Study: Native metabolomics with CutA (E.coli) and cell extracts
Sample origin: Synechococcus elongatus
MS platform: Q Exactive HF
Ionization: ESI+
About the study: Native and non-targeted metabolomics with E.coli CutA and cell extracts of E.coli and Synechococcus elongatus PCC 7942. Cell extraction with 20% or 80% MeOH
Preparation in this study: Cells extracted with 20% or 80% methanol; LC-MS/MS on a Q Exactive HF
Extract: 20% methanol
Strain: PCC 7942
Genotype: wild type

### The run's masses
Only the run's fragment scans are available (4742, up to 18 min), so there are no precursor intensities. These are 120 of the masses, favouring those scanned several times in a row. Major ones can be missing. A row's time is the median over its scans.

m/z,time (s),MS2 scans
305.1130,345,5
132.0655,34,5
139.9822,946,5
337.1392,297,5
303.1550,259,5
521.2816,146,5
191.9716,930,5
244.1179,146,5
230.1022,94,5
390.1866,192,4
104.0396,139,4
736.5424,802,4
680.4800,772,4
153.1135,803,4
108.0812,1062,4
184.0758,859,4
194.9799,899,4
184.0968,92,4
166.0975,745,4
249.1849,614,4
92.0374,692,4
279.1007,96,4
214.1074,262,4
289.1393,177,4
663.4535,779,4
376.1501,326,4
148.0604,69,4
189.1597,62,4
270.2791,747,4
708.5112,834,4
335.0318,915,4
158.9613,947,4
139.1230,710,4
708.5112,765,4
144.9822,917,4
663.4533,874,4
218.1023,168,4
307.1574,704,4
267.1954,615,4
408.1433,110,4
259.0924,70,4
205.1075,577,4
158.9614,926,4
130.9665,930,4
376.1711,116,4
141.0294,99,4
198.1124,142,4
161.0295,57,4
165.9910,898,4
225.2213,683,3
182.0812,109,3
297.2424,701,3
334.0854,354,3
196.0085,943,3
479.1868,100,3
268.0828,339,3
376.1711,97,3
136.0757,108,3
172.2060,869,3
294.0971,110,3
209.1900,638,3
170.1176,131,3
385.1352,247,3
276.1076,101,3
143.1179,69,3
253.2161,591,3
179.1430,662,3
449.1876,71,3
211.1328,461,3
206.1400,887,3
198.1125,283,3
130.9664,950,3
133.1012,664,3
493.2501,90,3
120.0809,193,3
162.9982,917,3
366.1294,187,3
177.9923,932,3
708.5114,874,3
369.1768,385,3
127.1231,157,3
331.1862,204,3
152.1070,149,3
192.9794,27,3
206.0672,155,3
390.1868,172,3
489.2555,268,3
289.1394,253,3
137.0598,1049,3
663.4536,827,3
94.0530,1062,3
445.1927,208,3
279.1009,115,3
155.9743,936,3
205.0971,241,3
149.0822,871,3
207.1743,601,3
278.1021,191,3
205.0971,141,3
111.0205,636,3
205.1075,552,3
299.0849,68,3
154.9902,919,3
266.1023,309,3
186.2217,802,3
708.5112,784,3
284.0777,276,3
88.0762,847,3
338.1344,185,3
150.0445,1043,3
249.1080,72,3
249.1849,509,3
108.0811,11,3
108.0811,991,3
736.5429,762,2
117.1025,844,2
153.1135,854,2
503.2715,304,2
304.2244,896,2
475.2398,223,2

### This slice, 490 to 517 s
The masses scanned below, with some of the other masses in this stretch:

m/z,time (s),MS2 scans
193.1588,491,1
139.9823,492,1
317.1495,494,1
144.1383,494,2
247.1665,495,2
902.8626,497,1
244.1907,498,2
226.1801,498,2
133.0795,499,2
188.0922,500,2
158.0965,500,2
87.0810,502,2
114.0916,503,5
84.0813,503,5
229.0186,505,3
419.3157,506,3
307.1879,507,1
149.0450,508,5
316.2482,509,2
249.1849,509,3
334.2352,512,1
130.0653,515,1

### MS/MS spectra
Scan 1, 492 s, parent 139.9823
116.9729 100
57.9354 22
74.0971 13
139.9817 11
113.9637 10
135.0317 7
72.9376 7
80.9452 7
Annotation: Reads as inorganic or metal-containing ion.

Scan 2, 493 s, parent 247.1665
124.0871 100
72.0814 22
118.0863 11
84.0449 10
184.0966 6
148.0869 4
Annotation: Composition C12H19N6+; not identified further.
Peak assignments:
72.0814 C4H10N+
124.0871 C6H10N3+
148.0869 C8H10N3+

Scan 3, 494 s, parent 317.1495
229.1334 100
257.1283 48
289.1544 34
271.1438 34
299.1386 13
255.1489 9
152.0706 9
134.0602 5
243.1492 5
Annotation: C17H21N2O4+; most likely C17H20N2O4 as [M+H]+. No structure assigned. Likely class: Tetrapyrroles and derivatives.
Peak assignments:
134.0602 C8H8NO+
152.0706 C8H10NO2+
229.1334 C14H17N2O+
243.1492 C15H19N2O+
255.1489 C16H19N2O+
257.1283 C15H17N2O2+
271.1438 C16H19N2O2+
289.1544 C16H21N2O3+
299.1386 C17H19N2O3+
Chance of each structure for C17H20N2O4 [M+H]+:
CCC1=C(C)C(=O)NC1=Cc1[nH]c(C=O)c(CCC(=O)O)c1C (in silico) (11%)
CCC1=C(C)C(=Cc2[nH]c(C=O)c(CCC(=O)O)c2C)NC1=O (in silico) (5%)
none of these (84%)

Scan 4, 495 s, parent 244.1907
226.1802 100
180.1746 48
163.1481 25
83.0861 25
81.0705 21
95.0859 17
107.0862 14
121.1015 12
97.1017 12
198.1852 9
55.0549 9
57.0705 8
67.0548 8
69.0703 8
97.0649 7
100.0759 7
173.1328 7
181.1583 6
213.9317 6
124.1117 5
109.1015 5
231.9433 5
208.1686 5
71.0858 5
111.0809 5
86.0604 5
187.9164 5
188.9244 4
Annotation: C13H26NO3+; most likely C13H25NO3 as [M+H]+. No structure assigned.
Peak assignments:
55.0549 C4H7+
57.0705 C4H9+
67.0548 C5H7+
69.0703 C5H9+
71.0858 C5H11+
81.0705 C6H9+
83.0861 C6H11+
86.0604 C4H8NO+
95.0859 C7H11+
97.0649 C6H9O+
97.1017 C7H13+
100.0759 C5H10NO+
107.0862 C8H11+
109.1015 C8H13+
111.0809 C7H11O+
121.1015 C9H13+
124.1117 C8H14N+
163.1481 C12H19+
173.1328 C13H17+
180.1746 C12H22N+
181.1583 C12H21O+
198.1852 C12H24NO+
226.1802 C13H24NO2+
Chance of each structure for C13H25NO3 [M+H]+:
13-amino-13-oxotridecanoic acid, NC(=O)CCCCCCCCCCCC(=O)O (in silico) (21%)
none of these (79%)

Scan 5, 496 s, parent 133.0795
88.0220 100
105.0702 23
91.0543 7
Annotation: [M+H]+ of C5H12N2S; best candidate, uncertain: Tetramethylthiourea, CN(C)C(=S)N(C)C. Likely class: Thioureas.
Peak assignments:
88.0220 C3H6NS+
Chance of each structure for C5H12N2S [M+H]+:
Tetramethylthiourea, CN(C)C(=S)N(C)C (54%)
none of these (46%)

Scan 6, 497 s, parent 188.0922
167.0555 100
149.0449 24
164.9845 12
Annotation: Reads as siloxane background ion.

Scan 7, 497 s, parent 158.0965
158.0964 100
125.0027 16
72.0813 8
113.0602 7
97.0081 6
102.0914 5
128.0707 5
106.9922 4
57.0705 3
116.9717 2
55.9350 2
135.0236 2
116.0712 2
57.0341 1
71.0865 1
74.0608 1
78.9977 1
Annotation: Not annotated.

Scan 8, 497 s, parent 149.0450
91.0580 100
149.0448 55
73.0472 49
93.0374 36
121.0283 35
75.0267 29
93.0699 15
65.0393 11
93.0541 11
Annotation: No confident match or formula.

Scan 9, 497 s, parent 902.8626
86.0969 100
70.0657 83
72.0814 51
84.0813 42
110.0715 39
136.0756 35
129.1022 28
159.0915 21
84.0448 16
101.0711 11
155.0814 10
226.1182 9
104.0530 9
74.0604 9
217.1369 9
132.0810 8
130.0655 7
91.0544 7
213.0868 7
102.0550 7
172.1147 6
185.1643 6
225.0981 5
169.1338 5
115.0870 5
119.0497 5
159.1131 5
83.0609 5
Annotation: Fragments with one fitting formula: 169.1338 C9H17N2O+, 159.0915 C10H11N2+, 155.0814 C7H11N2O2+, 136.0756 C8H10NO+, 132.0810 C9H10N+, 130.0655 C9H8N+, 129.1022 C6H13N2O+, 115.0870 C5H11N2O+, 110.0715 C5H8N3+, 102.0550 C4H8NO2+, 101.0711 C4H9N2O+, 91.0544 C7H7+, 86.0969 C5H12N+, 84.0813 C5H10N+, 84.0448 C4H6NO+, 74.0604 C3H8NO+.

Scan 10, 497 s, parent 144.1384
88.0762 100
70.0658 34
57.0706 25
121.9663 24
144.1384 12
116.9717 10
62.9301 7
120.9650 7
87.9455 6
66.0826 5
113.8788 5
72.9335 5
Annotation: Ion formula probably C8H18NO+. The call may need more than this one scan.
Peak assignments:
57.0706 C4H9+
70.0658 C4H8N+
88.0762 C4H10NO+
144.1384 C8H18NO+ precursor

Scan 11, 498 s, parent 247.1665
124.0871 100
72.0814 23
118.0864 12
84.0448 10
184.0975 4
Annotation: Composition C12H19N6+; not identified further. This scan alone may not settle the call.
Peak assignments:
72.0814 C4H10N+
124.0871 C6H10N3+

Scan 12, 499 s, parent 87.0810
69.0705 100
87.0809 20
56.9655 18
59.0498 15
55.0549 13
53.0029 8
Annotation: C5H11O+; most likely C5H10O as [M+H]+. No structure assigned.
Peak assignments:
55.0549 C4H7+
59.0498 C3H7O+
69.0705 C5H9+
87.0809 C5H11O+ precursor
Chance of each structure for C5H10O [M+H]+:
Pentanal, CCCCC=O (28%)
Cyclopentanol, OC1CCCC1 (6%)
1-Penten-3-ol, C=CC(O)CC (5%)
Tetrahydropyran, C1CCOCC1 (5%)
none of these (56%)

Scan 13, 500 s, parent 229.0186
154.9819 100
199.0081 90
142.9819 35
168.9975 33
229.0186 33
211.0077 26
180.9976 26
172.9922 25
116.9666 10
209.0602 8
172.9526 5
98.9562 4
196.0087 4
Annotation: Mass differences fit H2O to 211.0077, CH2O to 199.0081, C2H4O2 to 168.9975.

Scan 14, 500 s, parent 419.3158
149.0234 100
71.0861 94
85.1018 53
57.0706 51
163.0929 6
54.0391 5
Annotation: Ranked ion formulas (unconfirmed): C26H43O4+, score 0.82. The first would be C26H42O4 as [M+H]+. If C26H43O4+: assigned product ions: 149.0234 C8H5O3+, 85.1018 C6H13+, 71.0861 C5H11+, 57.0706 C4H9+.

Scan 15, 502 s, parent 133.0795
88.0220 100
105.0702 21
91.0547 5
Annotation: [M+H]+ of C5H12N2S; best candidate, uncertain: Tetramethylthiourea, CN(C)C(=S)N(C)C.
Peak assignments:
88.0220 C3H6NS+
Chance of each structure for C5H12N2S [M+H]+:
Tetramethylthiourea, CN(C)C(=S)N(C)C (54%)
none of these (46%)

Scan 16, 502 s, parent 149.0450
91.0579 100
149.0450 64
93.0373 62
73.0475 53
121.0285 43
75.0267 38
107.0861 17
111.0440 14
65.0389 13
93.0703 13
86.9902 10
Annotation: Fragments with one fitting formula: 111.0440 C6H7O2+.

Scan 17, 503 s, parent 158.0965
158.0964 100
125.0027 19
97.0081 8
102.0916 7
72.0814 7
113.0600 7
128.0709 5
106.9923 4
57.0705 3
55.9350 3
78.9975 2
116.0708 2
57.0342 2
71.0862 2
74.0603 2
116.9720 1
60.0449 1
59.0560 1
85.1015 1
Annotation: Unknown.

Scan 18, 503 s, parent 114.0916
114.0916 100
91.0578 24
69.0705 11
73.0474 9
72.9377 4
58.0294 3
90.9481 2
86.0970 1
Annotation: C6H12NO+; most likely C6H11NO as [M+H]+. No structure assigned.

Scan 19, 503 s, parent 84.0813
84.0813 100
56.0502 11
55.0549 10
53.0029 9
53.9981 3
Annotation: Ion formula probably C5H10N+.
Peak assignments:
55.0549 C4H7+
56.0502 C3H6N+
84.0813 C5H10N+ precursor
Chance of each structure for C5H9N [M+H]+:
2-methyl-1-azabicyclo[1.1.1]pentane, CC1C2CN1C2 (10%)
1,2,3,6-Tetrahydropyridine, C1=CCNCC1 (7%)
2-Methylbutyronitrile, CCC(C)C#N (5%)
none of these (78%)

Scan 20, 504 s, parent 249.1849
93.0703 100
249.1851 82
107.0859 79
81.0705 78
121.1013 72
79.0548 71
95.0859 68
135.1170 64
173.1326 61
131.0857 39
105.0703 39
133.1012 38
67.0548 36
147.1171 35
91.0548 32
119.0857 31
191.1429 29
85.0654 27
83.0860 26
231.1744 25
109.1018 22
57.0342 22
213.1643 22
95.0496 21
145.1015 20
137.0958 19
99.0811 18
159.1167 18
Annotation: Composition C16H25O2+; not identified further.
Peak assignments:
57.0342 C3H5O+
67.0548 C5H7+
79.0548 C6H7+
81.0705 C6H9+
83.0860 C6H11+
85.0654 C5H9O+
91.0548 C7H7+
93.0703 C7H9+
95.0496 C6H7O+
95.0859 C7H11+
99.0811 C6H11O+
105.0703 C8H9+
107.0859 C8H11+
109.1018 C8H13+
119.0857 C9H11+
121.1013 C9H13+
131.0857 C10H11+
133.1012 C10H13+
135.1170 C10H15+
137.0958 C9H13O+
145.1015 C11H13+
147.1171 C11H15+
159.1167 C12H15+
173.1326 C13H17+
191.1429 C13H19O+
213.1643 C16H21+
231.1744 C16H23O+
249.1851 C16H25O2+ precursor

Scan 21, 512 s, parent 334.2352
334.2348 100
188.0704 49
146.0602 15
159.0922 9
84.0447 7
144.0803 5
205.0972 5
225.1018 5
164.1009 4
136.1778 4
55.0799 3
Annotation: Fragments with one fitting formula: 84.0447 C4H6NO+.

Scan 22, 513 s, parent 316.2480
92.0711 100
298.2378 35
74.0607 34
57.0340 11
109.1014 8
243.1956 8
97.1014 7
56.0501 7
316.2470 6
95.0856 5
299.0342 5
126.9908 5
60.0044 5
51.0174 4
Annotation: Composition C17H34NO4+; not identified further.
Peak assignments:
56.0501 C3H6N+
57.0340 C3H5O+
74.0607 C3H8NO+
92.0711 C3H10NO2+
95.0856 C7H11+
97.1014 C7H13+
109.1014 C8H13+
243.1956 C14H27O3+
298.2378 C17H32NO3+
316.2470 C17H34NO4+ precursor

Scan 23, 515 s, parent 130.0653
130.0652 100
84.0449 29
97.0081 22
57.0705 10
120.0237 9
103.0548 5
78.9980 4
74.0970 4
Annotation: Ion formula probably C9H8N+.

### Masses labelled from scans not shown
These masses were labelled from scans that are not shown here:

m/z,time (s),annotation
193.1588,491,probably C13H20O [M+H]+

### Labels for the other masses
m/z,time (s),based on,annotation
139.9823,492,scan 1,probably an inorganic or metal-containing ion
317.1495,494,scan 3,probably C17H20N2O4 [M+H]+
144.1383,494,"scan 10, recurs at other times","tentatively C8H18NO+ (perhaps background, or a peak's tail)"
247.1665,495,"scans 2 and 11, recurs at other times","C12H19N6+ (perhaps background, or a peak's tail)"
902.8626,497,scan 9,unknown
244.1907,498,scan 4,probably C13H25NO3 [M+H]+
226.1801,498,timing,probably [M+H-H2O]+ of the molecule that gives 244.1907 (C13H25NO3)
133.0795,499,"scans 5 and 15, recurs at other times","tentatively Tetramethylthiourea, C5H12N2S [M+H]+, usually a lab contaminant (perhaps background, or a peak's tail)"
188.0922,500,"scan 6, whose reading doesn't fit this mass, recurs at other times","unknown (perhaps background, or a peak's tail)"
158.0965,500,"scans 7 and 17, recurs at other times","unknown (perhaps background, or a peak's tail)"
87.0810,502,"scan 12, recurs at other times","probably C5H10O [M+H]+ (perhaps background, or a peak's tail)"
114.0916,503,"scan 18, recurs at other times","probably C6H11NO [M+H]+ (perhaps background, or a peak's tail)"
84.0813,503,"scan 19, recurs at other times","tentatively C5H10N+ (perhaps background, or a peak's tail)"
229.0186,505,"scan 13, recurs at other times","unknown (perhaps background, or a peak's tail)"
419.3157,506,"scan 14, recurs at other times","unknown (perhaps background, or a peak's tail)"
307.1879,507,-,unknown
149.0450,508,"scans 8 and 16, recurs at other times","unknown (perhaps background, or a peak's tail)"
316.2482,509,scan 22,C17H34NO4+
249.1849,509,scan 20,C16H25O2+
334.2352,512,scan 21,unknown
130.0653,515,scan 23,tentatively C9H8N+

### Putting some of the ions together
- At 498 s, 2 masses probably come from one molecule, C13H25NO3: 244.1907 [M+H]+ and 226.1801 [M+H-H2O]+.